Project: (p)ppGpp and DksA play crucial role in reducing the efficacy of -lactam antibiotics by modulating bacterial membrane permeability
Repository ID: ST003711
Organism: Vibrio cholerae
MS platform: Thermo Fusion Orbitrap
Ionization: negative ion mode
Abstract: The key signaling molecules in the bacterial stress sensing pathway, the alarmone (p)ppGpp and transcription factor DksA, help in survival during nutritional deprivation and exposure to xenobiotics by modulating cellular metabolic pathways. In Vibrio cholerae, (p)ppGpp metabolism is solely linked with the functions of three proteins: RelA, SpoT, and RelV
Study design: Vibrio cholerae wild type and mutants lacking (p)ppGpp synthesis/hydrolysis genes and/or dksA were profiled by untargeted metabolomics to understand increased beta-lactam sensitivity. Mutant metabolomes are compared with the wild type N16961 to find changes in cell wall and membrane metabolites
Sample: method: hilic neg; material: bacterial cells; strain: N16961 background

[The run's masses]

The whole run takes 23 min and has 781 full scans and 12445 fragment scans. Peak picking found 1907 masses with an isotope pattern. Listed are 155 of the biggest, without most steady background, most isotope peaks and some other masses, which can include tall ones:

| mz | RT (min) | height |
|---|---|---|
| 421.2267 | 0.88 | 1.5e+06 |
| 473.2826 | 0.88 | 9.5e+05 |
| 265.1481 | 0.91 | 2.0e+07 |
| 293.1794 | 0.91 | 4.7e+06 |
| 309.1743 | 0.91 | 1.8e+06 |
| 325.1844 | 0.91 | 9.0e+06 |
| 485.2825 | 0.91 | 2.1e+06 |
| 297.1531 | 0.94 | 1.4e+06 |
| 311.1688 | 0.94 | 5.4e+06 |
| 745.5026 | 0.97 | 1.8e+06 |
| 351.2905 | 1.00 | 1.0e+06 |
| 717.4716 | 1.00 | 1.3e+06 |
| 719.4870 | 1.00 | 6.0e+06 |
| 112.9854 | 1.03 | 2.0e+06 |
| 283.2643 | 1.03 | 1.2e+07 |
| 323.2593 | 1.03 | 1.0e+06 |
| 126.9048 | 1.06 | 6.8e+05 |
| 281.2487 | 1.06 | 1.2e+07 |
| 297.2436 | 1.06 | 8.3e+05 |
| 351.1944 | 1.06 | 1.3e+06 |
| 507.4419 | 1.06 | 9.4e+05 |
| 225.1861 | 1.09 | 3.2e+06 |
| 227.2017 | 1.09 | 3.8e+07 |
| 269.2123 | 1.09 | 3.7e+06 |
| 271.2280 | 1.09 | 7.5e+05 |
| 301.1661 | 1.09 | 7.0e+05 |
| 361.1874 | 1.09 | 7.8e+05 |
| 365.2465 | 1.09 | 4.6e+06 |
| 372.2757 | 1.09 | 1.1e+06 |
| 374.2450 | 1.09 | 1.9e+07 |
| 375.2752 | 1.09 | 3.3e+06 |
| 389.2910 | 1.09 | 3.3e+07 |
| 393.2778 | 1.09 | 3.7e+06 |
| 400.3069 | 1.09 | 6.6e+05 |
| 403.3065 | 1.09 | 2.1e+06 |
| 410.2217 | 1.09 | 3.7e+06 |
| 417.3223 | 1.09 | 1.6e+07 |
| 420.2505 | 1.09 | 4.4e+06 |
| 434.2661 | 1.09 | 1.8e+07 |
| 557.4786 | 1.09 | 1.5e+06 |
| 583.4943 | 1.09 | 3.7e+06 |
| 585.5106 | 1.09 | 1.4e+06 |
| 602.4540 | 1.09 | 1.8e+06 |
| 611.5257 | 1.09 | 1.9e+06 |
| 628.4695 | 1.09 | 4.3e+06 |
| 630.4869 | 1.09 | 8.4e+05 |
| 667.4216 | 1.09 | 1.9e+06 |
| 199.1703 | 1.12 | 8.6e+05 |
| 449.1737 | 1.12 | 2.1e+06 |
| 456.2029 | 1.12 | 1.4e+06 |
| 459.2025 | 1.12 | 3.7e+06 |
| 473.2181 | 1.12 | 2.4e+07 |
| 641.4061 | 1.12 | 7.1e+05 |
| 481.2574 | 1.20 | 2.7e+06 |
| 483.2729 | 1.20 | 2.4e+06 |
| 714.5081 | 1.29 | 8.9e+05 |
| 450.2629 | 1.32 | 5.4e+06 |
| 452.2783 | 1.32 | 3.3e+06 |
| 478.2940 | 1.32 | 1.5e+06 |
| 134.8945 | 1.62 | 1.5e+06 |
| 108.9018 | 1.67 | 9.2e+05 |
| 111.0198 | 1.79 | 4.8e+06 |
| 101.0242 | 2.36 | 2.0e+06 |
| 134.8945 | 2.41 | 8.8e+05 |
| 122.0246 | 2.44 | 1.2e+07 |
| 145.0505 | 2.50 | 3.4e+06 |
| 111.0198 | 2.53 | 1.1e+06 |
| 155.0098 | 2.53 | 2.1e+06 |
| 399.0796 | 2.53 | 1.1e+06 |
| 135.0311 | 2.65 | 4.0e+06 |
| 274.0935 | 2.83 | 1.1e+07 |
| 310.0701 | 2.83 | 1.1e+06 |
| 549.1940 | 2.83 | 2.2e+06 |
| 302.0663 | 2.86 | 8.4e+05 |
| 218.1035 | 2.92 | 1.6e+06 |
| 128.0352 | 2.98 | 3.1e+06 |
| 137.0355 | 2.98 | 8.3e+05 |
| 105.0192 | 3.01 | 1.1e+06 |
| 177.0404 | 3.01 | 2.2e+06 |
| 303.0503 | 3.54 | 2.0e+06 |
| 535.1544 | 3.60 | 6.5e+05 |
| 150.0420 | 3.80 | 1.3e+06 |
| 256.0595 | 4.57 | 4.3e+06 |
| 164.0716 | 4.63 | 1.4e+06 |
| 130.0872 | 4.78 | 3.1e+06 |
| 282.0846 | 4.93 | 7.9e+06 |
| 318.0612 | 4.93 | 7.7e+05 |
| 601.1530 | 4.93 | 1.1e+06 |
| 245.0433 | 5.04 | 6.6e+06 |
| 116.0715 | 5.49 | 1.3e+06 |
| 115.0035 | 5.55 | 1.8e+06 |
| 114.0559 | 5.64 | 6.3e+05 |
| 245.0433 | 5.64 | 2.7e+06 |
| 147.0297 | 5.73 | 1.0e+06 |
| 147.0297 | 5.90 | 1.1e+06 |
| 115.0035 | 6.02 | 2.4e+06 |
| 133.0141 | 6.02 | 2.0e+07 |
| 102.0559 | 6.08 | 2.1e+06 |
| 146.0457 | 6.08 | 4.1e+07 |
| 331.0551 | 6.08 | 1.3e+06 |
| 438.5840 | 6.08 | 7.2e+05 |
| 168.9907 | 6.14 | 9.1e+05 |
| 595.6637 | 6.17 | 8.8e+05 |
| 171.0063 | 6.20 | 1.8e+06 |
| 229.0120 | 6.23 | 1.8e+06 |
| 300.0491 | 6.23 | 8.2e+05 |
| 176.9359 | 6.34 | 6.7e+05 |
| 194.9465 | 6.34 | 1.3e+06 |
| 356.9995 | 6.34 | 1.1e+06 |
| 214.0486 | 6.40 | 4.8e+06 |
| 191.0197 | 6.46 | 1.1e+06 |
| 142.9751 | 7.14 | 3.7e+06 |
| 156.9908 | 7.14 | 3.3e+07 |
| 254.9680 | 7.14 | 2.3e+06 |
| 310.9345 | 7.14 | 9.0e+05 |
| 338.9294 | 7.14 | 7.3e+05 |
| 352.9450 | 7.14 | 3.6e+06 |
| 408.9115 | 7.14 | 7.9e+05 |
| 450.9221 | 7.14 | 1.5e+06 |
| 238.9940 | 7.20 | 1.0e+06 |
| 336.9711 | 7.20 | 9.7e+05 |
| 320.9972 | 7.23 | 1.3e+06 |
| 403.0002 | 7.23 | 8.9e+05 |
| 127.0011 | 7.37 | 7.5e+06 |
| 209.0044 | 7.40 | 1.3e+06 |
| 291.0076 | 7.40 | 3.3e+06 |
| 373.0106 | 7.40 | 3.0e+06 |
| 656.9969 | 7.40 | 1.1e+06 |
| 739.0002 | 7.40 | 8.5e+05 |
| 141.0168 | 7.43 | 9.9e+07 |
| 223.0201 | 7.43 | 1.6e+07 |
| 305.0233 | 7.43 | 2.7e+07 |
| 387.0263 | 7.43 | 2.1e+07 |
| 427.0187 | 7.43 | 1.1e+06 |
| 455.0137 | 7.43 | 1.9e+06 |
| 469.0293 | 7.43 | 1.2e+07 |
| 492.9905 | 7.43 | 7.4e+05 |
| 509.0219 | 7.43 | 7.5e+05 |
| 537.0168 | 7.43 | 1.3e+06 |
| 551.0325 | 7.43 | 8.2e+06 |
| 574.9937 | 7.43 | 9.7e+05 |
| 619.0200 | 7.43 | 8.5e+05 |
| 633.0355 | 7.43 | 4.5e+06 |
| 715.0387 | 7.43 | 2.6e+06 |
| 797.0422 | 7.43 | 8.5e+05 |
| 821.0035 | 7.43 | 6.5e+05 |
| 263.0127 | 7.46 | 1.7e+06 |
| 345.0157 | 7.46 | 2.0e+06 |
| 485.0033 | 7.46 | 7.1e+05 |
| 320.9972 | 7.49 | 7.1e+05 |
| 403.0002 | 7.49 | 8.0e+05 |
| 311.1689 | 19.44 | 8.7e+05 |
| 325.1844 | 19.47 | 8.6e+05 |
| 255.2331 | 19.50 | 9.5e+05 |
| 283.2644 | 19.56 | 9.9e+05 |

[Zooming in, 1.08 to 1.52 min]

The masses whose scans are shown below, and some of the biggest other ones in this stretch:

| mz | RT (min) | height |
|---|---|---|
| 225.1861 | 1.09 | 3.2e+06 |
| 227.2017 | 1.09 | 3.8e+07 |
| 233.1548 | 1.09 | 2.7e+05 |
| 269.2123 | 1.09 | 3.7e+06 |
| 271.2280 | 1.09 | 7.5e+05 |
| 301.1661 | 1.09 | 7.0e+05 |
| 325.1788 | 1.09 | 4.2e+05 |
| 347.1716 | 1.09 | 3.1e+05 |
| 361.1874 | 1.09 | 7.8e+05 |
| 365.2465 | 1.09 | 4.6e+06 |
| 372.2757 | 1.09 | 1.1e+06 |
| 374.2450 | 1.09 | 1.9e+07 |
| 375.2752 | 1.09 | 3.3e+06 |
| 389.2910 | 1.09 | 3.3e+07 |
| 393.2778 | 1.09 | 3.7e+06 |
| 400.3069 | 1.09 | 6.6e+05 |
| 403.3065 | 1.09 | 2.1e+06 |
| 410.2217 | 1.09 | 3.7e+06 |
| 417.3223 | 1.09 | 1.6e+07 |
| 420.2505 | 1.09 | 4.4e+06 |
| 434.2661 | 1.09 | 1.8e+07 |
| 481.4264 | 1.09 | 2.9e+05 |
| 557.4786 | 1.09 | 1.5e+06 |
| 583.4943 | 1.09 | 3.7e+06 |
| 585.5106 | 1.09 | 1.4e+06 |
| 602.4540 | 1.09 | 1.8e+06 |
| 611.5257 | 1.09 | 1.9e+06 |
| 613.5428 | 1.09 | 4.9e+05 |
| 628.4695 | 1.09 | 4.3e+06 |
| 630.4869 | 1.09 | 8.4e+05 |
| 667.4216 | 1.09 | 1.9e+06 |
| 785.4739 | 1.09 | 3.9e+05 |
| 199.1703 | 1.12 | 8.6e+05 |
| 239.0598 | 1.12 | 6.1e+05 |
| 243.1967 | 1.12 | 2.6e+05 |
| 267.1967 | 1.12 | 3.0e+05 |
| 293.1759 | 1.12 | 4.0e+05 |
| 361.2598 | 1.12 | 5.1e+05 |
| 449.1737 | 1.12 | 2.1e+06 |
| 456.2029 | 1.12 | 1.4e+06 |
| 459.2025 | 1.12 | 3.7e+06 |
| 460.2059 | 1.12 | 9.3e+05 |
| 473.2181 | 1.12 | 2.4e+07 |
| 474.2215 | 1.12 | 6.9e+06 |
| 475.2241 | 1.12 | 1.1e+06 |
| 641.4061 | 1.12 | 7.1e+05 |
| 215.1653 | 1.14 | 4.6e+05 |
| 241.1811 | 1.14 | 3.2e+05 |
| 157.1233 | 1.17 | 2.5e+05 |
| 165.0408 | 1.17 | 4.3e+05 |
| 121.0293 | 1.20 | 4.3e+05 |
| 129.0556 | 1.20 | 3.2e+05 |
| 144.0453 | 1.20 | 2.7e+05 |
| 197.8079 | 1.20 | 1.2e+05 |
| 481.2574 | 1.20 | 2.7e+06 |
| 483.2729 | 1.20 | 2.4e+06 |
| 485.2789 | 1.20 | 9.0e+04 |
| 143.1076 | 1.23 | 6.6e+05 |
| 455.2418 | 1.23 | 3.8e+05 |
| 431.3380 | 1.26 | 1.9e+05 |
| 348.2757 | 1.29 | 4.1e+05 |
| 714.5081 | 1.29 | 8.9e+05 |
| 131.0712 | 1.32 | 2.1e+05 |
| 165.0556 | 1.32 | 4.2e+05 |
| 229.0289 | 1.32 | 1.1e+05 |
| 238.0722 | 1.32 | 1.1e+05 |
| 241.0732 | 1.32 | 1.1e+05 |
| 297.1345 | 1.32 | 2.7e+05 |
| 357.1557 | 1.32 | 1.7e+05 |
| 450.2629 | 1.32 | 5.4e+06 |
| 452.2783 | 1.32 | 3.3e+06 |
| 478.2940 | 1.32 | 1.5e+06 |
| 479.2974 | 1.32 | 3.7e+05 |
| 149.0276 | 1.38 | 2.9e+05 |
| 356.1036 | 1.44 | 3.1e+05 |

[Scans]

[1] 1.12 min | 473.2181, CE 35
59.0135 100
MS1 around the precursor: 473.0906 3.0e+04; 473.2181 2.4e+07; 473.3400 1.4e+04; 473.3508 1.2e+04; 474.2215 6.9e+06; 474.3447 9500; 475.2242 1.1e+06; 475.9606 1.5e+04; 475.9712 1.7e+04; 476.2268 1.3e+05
Best ion formula, uncertain: C26H33O8-. A better scan would help confirm this.
Peak assignments: 59.0135 = C2H3O2-

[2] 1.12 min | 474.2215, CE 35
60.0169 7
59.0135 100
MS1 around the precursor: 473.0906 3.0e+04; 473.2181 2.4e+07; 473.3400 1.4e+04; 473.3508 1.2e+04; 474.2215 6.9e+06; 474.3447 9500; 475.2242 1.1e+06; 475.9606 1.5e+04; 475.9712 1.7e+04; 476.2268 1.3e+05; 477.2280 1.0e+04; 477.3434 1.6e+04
Best ion formula, uncertain: C26H33O8-. The selected precursor is its M+1 isotope peak.

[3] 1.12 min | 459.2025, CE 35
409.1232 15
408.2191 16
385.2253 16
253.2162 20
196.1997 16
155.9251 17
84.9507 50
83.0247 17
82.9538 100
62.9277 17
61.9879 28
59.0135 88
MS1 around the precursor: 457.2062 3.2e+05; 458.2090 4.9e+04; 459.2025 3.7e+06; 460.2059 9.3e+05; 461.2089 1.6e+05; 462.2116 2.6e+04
Elutes with scan 1, and the two masses fit one molecule, C24H30O6, as [M+CH3COO]- there and [M+HCOO]- here. The ion is then C25H31O8-.

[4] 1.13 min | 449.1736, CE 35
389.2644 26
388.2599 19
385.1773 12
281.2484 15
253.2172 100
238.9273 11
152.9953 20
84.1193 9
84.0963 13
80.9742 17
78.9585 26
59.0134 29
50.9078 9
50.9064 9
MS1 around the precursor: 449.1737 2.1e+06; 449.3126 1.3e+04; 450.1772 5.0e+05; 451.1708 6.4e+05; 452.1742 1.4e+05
Appears at about the same time as scan 1, and the two masses fit one molecule, C24H30O6, as [M+CH3COO]- there and [M+Cl]- here. Without that clue: Tentative formulas, best first: C24H30ClO6- 0.41.

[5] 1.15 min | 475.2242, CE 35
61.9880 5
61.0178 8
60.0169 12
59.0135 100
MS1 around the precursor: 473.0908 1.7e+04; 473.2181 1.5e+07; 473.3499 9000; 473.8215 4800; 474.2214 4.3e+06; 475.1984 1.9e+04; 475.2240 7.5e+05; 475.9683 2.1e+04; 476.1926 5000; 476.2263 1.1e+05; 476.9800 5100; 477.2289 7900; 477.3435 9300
Best ion formula, uncertain: C26H33O8-. The selected precursor is its M+2 isotope peak.

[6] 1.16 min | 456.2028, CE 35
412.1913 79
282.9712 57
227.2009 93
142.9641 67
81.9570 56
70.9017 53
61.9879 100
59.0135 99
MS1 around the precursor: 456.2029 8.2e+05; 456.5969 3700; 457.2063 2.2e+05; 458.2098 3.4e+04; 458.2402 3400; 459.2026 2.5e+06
Best ion formula, uncertain: C25H30NO7-.

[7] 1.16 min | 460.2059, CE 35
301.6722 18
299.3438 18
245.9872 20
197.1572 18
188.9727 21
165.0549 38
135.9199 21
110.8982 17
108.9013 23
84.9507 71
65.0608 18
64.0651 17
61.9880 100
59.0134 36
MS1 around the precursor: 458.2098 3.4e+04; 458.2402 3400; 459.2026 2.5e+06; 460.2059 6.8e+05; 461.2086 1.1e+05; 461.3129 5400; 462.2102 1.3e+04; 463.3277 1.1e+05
Best ion formula, uncertain: C25H31O8-. The selected precursor is its M+1 isotope peak.

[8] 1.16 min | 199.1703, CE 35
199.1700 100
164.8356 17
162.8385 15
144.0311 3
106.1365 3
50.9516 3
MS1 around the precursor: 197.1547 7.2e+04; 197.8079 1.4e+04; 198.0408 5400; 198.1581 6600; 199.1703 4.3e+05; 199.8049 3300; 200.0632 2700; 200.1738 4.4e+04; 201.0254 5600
Best ion formula, uncertain: C12H23O2-.

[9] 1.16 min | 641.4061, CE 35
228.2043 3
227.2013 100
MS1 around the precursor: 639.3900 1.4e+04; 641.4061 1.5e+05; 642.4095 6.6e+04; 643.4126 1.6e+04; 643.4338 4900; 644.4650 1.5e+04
Tentative formulas, best first: C38H57O8- 0.87. If right, neutral C38H58O8, [M-H]-.

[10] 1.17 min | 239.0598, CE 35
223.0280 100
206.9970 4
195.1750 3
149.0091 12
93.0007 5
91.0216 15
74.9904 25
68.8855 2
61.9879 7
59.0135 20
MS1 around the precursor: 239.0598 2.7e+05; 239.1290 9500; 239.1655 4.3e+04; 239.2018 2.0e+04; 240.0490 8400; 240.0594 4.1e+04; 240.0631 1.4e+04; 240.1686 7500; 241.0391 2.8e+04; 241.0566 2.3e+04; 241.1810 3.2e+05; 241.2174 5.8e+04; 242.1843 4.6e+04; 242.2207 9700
Tentative formulas, best first: C8H15O6S- 0.88. If right, neutral C8H16O6S, [M-H]-. If C8H15O6S-: assigned ions: 223.0280 C7H11O6S-, 149.0091 C4H5O6-, 93.0007 C2H5O2S-, 91.0216 C3H7OS-, 74.9904 C2H3OS-, 59.0135 C2H3O2-.

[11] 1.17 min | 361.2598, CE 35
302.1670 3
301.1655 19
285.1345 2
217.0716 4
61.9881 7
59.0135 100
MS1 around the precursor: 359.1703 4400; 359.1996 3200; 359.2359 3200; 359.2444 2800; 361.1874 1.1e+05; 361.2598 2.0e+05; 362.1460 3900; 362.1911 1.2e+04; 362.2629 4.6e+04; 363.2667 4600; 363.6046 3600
Composition C19H37O6-; not identified further.
Peak assignments: 59.0135 = C2H3O2-

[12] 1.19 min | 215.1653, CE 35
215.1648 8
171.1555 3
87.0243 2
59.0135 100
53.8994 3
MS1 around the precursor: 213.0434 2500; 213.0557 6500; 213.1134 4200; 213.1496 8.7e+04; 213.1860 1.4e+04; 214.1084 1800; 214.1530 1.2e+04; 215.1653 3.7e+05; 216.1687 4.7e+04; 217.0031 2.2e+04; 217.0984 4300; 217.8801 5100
Ion C12H23O3-, likely [M-H]- of C12H24O3; structure open.
Ranked candidates for C12H24O3 [M-H]-: 0.32 3-hydroxylauric acid, CCCCCCCCCC(O)CC(=O)O; 0.68 other
Peak assignments: 59.0135 = C2H3O2-; 215.1648 = C12H23O3- (precursor)

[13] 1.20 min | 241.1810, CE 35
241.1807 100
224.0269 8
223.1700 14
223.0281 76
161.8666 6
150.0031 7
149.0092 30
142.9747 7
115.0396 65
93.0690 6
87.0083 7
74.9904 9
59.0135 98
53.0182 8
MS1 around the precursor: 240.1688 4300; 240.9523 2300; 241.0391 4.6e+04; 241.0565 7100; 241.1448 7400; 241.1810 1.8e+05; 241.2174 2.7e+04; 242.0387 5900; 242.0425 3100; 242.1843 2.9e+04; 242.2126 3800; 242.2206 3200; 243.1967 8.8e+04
Composition C14H25O3-; not identified further. A better scan would help confirm this.
Peak assignments: 59.0135 = C2H3O2-; 87.0083 = C3H3O3-; 115.0396 = C5H7O3-; 223.1700 = C14H23O2-; 241.1807 = C14H25O3- (precursor)

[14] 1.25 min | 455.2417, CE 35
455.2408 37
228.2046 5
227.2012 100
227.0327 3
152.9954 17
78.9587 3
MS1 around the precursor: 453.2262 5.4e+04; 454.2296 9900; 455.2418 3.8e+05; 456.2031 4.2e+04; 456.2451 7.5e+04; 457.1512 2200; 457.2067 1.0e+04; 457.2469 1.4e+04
lysophosphatidylglycerol; LPG 14:0; C20H41O9P; [M-H]-. The spectrum gives chain length, not branching or attachment site.
Peak assignments: 152.9954 = C3H6O5P-; 227.2012 = C14H27O2-; 455.2408 = C20H40O9P- (precursor)

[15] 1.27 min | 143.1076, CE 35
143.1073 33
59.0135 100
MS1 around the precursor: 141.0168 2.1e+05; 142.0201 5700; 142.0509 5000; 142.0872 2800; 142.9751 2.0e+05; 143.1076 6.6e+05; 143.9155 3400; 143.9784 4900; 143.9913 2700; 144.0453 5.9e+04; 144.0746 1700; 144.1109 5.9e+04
Ion C8H15O2-, likely [M-H]- of C8H16O2; structure open.
Ranked candidates for C8H16O2 [M-H]-: 0.09 Hexyl acetate, CCCCCCOC(C)=O; 0.09 octanoate, CCCCCCCC(=O)O; 0.82 other
Peak assignments: 59.0135 = C2H3O2-; 143.1073 = C8H15O2- (precursor)

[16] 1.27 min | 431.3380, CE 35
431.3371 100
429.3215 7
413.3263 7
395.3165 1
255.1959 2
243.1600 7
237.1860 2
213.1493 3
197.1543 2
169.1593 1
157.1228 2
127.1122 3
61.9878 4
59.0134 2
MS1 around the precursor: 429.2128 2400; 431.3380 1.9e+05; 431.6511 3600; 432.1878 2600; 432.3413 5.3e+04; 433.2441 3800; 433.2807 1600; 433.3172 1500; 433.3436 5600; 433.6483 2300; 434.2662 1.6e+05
Composition C24H47O6-; not identified further.
Peak assignments: 59.0134 = C2H3O2-; 127.1122 = C8H15O-; 157.1228 = C9H17O2-; 169.1593 = C11H21O-; 197.1543 = C12H21O2-; 213.1493 = C12H21O3-; 237.1860 = C15H25O2-; 243.1600 = C13H23O4-; 255.1959 = C15H27O3-; 395.3165 = C24H43O4-; 413.3263 = C24H45O5-; 431.3371 = C24H47O6- (precursor)

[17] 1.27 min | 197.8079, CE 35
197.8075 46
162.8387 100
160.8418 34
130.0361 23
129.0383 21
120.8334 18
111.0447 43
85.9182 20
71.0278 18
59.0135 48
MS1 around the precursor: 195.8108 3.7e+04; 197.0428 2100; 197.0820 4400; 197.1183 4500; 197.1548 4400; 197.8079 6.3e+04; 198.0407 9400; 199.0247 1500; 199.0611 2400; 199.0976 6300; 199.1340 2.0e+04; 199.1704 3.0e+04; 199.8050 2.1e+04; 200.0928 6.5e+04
Likely inorganic or metal-containing ion. A better scan would help confirm this.

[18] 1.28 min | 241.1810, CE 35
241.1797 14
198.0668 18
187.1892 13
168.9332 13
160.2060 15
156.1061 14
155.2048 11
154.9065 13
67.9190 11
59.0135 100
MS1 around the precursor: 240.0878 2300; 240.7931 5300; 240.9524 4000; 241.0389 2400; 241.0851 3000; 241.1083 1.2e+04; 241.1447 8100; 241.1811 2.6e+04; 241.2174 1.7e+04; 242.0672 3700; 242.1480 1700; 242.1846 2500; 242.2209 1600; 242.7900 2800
Best ion formula, uncertain: C14H25O3-. The spectrum may be mixed.

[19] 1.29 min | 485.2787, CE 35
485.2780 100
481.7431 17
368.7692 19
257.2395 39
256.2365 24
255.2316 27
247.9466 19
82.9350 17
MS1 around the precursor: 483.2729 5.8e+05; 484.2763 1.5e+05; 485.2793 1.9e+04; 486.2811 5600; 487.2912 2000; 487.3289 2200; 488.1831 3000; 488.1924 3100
Best ion formula, uncertain: C22H44O9P-. The selected precursor is its M+2 isotope peak.

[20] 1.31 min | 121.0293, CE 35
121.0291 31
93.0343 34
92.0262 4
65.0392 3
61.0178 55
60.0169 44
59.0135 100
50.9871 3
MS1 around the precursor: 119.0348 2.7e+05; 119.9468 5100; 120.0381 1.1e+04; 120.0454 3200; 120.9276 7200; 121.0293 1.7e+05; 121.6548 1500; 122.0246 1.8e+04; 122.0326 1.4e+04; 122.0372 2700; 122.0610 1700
Ion C7H5O2-, likely [M-H]- of C7H6O2; structure open.

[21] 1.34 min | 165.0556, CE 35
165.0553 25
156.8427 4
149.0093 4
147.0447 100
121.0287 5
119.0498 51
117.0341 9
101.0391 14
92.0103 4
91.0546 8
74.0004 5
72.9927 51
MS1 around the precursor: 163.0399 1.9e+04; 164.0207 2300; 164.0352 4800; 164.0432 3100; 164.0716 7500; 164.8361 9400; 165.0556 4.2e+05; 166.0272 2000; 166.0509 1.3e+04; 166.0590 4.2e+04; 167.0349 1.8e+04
3-phenyllactic acid, C9H10O3, [M-H]-, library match (level 2). SMILES O=C(O)C(O)Cc1ccccc1. Class: Phenylpropanoids and polyketides / Phenylpropanoic acids.
Peak assignments: 72.9927 = C2HO3-; 91.0546 = C7H7- (*Cc1ccccc1); 101.0391 = C8H5-; 117.0341 = C8H5O-; 119.0498 = C8H7O-; 147.0447 = C9H7O2-; 165.0553 = C9H9O3- (precursor)

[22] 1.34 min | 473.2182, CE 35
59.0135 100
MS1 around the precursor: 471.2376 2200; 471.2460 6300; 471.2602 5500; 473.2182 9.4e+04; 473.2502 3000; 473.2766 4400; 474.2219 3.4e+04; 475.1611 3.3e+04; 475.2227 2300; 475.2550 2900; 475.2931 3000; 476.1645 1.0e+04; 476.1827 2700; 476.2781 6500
Best ion formula, uncertain: C26H33O8-.
Peak assignments: 59.0135 = C2H3O2-

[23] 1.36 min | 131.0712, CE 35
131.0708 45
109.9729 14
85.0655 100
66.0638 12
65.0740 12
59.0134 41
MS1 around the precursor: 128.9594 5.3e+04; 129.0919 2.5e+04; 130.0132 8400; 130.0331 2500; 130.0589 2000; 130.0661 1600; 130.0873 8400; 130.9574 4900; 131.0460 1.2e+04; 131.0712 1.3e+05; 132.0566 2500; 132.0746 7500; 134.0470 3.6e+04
Composition C6H11O3-; not identified further.
Peak assignments: 59.0134 = C2H3O2-; 85.0655 = C5H9O-; 131.0708 = C6H11O3- (precursor)

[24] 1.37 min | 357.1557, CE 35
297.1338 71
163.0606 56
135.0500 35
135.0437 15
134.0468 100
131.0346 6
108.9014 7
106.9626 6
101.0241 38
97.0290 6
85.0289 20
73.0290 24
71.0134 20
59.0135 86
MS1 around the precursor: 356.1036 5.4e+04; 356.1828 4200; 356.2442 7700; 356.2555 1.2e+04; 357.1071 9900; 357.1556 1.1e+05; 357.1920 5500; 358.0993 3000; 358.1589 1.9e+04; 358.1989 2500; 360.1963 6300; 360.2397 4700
Composition C17H25O8-; not identified further.
Ranked candidates for C15H22O6 [M+CH3COO]-: 0.27 2-[2-(4-methoxyphenyl)ethoxy]-6-methyloxane-3,4,5-triol, COc1ccc(CCOC2OC(C)C(O)C(O)C2O)cc1; 0.73 other
Peak assignments: 59.0135 = C2H3O2-; 71.0134 = C3H3O2-; 73.0290 = C3H5O2-; 85.0289 = C4H5O2-; 97.0290 = C5H5O2-; 101.0241 = C4H5O3-; 131.0346 = C5H7O4-; 163.0606 = C6H11O5-; 297.1338 = C15H21O6-

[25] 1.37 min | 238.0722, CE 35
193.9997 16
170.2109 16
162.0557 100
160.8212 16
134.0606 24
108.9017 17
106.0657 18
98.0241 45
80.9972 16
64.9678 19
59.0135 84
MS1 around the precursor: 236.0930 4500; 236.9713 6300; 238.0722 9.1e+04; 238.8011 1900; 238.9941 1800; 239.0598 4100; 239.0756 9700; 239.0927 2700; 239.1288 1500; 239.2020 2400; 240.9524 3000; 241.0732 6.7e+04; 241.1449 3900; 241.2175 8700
Composition C11H12NO5-; not identified further.
Peak assignments: 59.0135 = C2H3O2-; 80.9972 = C4HO2-; 98.0241 = C4H4NO2-; 106.0657 = C7H8N-; 134.0606 = C8H8NO-; 162.0557 = C9H8NO2-

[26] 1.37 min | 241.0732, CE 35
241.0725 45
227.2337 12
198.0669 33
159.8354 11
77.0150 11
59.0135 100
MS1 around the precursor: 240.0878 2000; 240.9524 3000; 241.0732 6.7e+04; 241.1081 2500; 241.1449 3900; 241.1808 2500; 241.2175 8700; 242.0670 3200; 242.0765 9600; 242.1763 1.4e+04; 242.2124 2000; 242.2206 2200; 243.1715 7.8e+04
Likely lumichrome, Cc1cc2nc3[nH]c(=O)[nH]c(=O)c3nc2cc1C (C12H10N4O2, [M-H]-).
Ranked candidates for C12H10N4O2 [M-H]-: 0.72 lumichrome, Cc1cc2nc3[nH]c(=O)[nH]c(=O)c3nc2cc1C; 0.28 other
Peak assignments: 59.0135 = C2H3O2-; 77.0150 = C4HN2-; 198.0669 = C11H8N3O-; 241.0725 = C12H9N4O2- (precursor)

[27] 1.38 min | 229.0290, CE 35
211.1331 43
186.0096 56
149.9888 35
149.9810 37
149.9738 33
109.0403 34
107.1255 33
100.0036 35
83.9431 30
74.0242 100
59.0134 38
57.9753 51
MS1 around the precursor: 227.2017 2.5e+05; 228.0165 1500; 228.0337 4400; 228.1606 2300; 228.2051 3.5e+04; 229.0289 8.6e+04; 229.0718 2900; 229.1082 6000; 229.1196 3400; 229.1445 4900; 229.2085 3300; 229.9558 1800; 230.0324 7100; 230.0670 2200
Best ion formula, uncertain: C8H9N2O4S-.
Peak assignments: 57.9753 = CNS-; 59.0134 = C2H3O2-; 74.0242 = C2H4NO2-; 100.0036 = C3H2NO3-; 109.0403 = C5H5N2O-; 186.0096 = C6H6N2O3S-•

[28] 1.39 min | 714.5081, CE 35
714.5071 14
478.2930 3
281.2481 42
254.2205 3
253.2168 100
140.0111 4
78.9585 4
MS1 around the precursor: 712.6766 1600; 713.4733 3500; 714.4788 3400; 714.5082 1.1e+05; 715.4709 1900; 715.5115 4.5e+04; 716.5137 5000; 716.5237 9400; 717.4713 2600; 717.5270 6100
Lipid: PE 16:1_18:1 (C39H74NO8P, [M-H]-). Double-bond positions are not determined.
Peak assignments: 253.2168 = C16H29O2-; 281.2481 = C18H33O2-; 714.5071 = C39H73NO8P- (precursor)

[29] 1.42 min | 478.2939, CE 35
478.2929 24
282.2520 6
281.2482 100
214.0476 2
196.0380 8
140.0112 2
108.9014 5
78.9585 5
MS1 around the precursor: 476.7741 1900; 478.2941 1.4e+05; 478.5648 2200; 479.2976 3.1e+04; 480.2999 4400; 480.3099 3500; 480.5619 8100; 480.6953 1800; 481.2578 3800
Lipid: LPE 18:1 (C23H46NO7P, [M-H]-).
Peak assignments: 78.9585 = O3P-; 196.0380 = C5H11NO5P-; 281.2482 = C18H33O2-; 478.2929 = C23H45NO7P- (precursor)

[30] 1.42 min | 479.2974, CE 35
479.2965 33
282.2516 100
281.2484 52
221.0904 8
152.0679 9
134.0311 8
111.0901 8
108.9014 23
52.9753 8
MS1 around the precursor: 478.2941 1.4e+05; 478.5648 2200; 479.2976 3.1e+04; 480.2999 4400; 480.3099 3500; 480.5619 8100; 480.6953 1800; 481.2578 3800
Composition C23H45NO7P-; not identified further. The selected precursor is its M+1 isotope peak.

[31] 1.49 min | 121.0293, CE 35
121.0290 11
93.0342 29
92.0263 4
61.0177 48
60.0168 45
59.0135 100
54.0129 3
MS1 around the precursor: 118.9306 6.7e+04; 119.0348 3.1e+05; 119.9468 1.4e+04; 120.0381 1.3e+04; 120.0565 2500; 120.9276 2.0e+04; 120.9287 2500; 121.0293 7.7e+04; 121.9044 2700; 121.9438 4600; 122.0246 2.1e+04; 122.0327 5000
Ion C7H5O2-, likely [M-H]- of C7H6O2; structure open.

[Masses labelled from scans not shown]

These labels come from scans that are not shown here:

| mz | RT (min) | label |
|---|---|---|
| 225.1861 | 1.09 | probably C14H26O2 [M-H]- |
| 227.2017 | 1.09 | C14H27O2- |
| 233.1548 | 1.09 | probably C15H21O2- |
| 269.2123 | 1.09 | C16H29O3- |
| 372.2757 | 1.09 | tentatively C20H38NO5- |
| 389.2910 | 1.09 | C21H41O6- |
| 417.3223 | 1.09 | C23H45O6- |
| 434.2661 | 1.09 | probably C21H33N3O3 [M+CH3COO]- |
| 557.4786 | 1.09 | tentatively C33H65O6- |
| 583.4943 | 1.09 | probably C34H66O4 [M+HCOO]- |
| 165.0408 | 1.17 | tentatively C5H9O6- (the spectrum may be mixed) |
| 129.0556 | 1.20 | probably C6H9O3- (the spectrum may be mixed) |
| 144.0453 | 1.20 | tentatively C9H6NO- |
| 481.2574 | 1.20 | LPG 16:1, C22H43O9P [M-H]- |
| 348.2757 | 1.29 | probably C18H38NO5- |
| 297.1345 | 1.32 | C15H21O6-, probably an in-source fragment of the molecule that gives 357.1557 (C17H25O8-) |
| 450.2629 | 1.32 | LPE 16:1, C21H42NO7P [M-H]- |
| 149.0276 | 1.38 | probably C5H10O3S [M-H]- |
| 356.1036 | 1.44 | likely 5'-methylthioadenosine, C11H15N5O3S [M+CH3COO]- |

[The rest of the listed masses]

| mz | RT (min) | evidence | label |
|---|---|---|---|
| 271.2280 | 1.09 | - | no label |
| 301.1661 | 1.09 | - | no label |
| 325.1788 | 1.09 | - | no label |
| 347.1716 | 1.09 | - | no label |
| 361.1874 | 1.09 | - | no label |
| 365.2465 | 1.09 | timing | probably [M+Cl]- of the molecule that gives 389.2910 (C19H38O4) |
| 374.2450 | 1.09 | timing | probably [M-H]- of the molecule that gives 434.2661 (C21H33N3O3) |
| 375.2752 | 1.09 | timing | probably [M+HCOO]- of the molecule that gives 389.2910 (C19H38O4) |
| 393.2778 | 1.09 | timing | probably [M+Cl]- of the molecule that gives 417.3223 (C21H42O4) |
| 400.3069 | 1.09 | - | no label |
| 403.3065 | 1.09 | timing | probably [M+HCOO]- of the molecule that gives 417.3223 (C21H42O4) |
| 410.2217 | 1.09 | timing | probably [M+Cl]- of the molecule that gives 434.2661 (C21H33N3O3) |
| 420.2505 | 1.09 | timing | probably [M+HCOO]- of the molecule that gives 434.2661 (C21H33N3O3) |
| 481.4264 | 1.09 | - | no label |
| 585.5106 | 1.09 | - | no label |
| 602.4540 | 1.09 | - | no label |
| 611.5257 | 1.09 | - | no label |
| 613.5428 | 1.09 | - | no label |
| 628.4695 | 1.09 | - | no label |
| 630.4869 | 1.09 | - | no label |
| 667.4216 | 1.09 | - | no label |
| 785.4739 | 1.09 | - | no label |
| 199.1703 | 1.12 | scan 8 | tentatively C12H23O2- |
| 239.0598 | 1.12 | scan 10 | no label |
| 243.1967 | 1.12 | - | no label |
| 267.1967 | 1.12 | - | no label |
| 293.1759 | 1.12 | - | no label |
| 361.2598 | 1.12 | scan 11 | C19H37O6- |
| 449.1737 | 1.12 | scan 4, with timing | probably [M+Cl]- of the molecule that gives 473.2181 (tentatively C24H30O6) |
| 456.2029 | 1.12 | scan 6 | tentatively C25H30NO7- |
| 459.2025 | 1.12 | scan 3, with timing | probably [M+HCOO]- of the molecule that gives 473.2181 (tentatively C24H30O6) |
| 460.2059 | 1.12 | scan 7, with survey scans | probably an isotope peak of 459.2025 |
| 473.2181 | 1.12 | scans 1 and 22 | tentatively C26H33O8-, which with 459.2025 and 449.1737 fits [M+CH3COO]- of C24H30O6 |
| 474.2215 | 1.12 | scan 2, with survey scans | probably an isotope peak of 473.2181 |
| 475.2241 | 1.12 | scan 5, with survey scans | probably an isotope peak of 473.2181 |
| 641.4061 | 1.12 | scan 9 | no label |
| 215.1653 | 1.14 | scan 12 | probably C12H24O3 [M-H]- |
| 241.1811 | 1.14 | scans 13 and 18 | probably C14H25O3- |
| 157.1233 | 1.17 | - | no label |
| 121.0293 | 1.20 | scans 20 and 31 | probably C7H6O2 [M-H]- |
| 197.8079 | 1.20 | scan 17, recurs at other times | probably an inorganic or metal-containing ion (perhaps background, or a peak's tail) |
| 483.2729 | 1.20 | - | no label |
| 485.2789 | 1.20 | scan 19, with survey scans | probably an isotope peak of 483.2729 |
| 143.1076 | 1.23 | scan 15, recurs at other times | probably C8H16O2 [M-H]- (perhaps background, or a peak's tail) |
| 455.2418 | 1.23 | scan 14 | LPG 14:0, C20H41O9P [M-H]- |
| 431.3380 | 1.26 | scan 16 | C24H47O6- |
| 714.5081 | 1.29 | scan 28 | PE 16:1_18:1, C39H74NO8P [M-H]- |
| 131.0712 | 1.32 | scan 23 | C6H11O3- |
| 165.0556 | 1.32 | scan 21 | putatively 3-phenyllactic acid, C9H10O3 [M-H]- |
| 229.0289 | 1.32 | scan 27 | tentatively C8H9N2O4S- |
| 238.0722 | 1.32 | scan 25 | C11H12NO5- |
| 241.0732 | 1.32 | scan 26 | likely lumichrome, C12H10N4O2 [M-H]- |
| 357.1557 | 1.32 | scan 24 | C17H25O8- |
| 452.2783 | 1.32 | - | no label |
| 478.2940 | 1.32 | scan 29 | LPE 18:1, C23H46NO7P [M-H]- |
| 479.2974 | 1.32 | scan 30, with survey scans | probably an isotope peak of 478.2940 |

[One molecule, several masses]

- At 1.09 min, 4 masses probably come from one molecule, C21H33N3O3: 434.2661 [M+CH3COO]-, 374.2450 [M-H]-, 420.2505 [M+HCOO]- and 410.2217 [M+Cl]-.
- At 1.09 min, 3 masses probably come from one molecule, C19H38O4: 389.2910 [M+CH3COO]-, 375.2752 [M+HCOO]- and 365.2465 [M+Cl]-.
- At 1.09 min, 3 masses probably come from one molecule, C21H42O4: 417.3223 [M+CH3COO]-, 403.3065 [M+HCOO]- and 393.2778 [M+Cl]-.
- At 1.12 min, 3 masses probably come from one molecule, C24H30O6: 473.2181 [M+CH3COO]-, 459.2025 [M+HCOO]- and 449.1737 [M+Cl]-.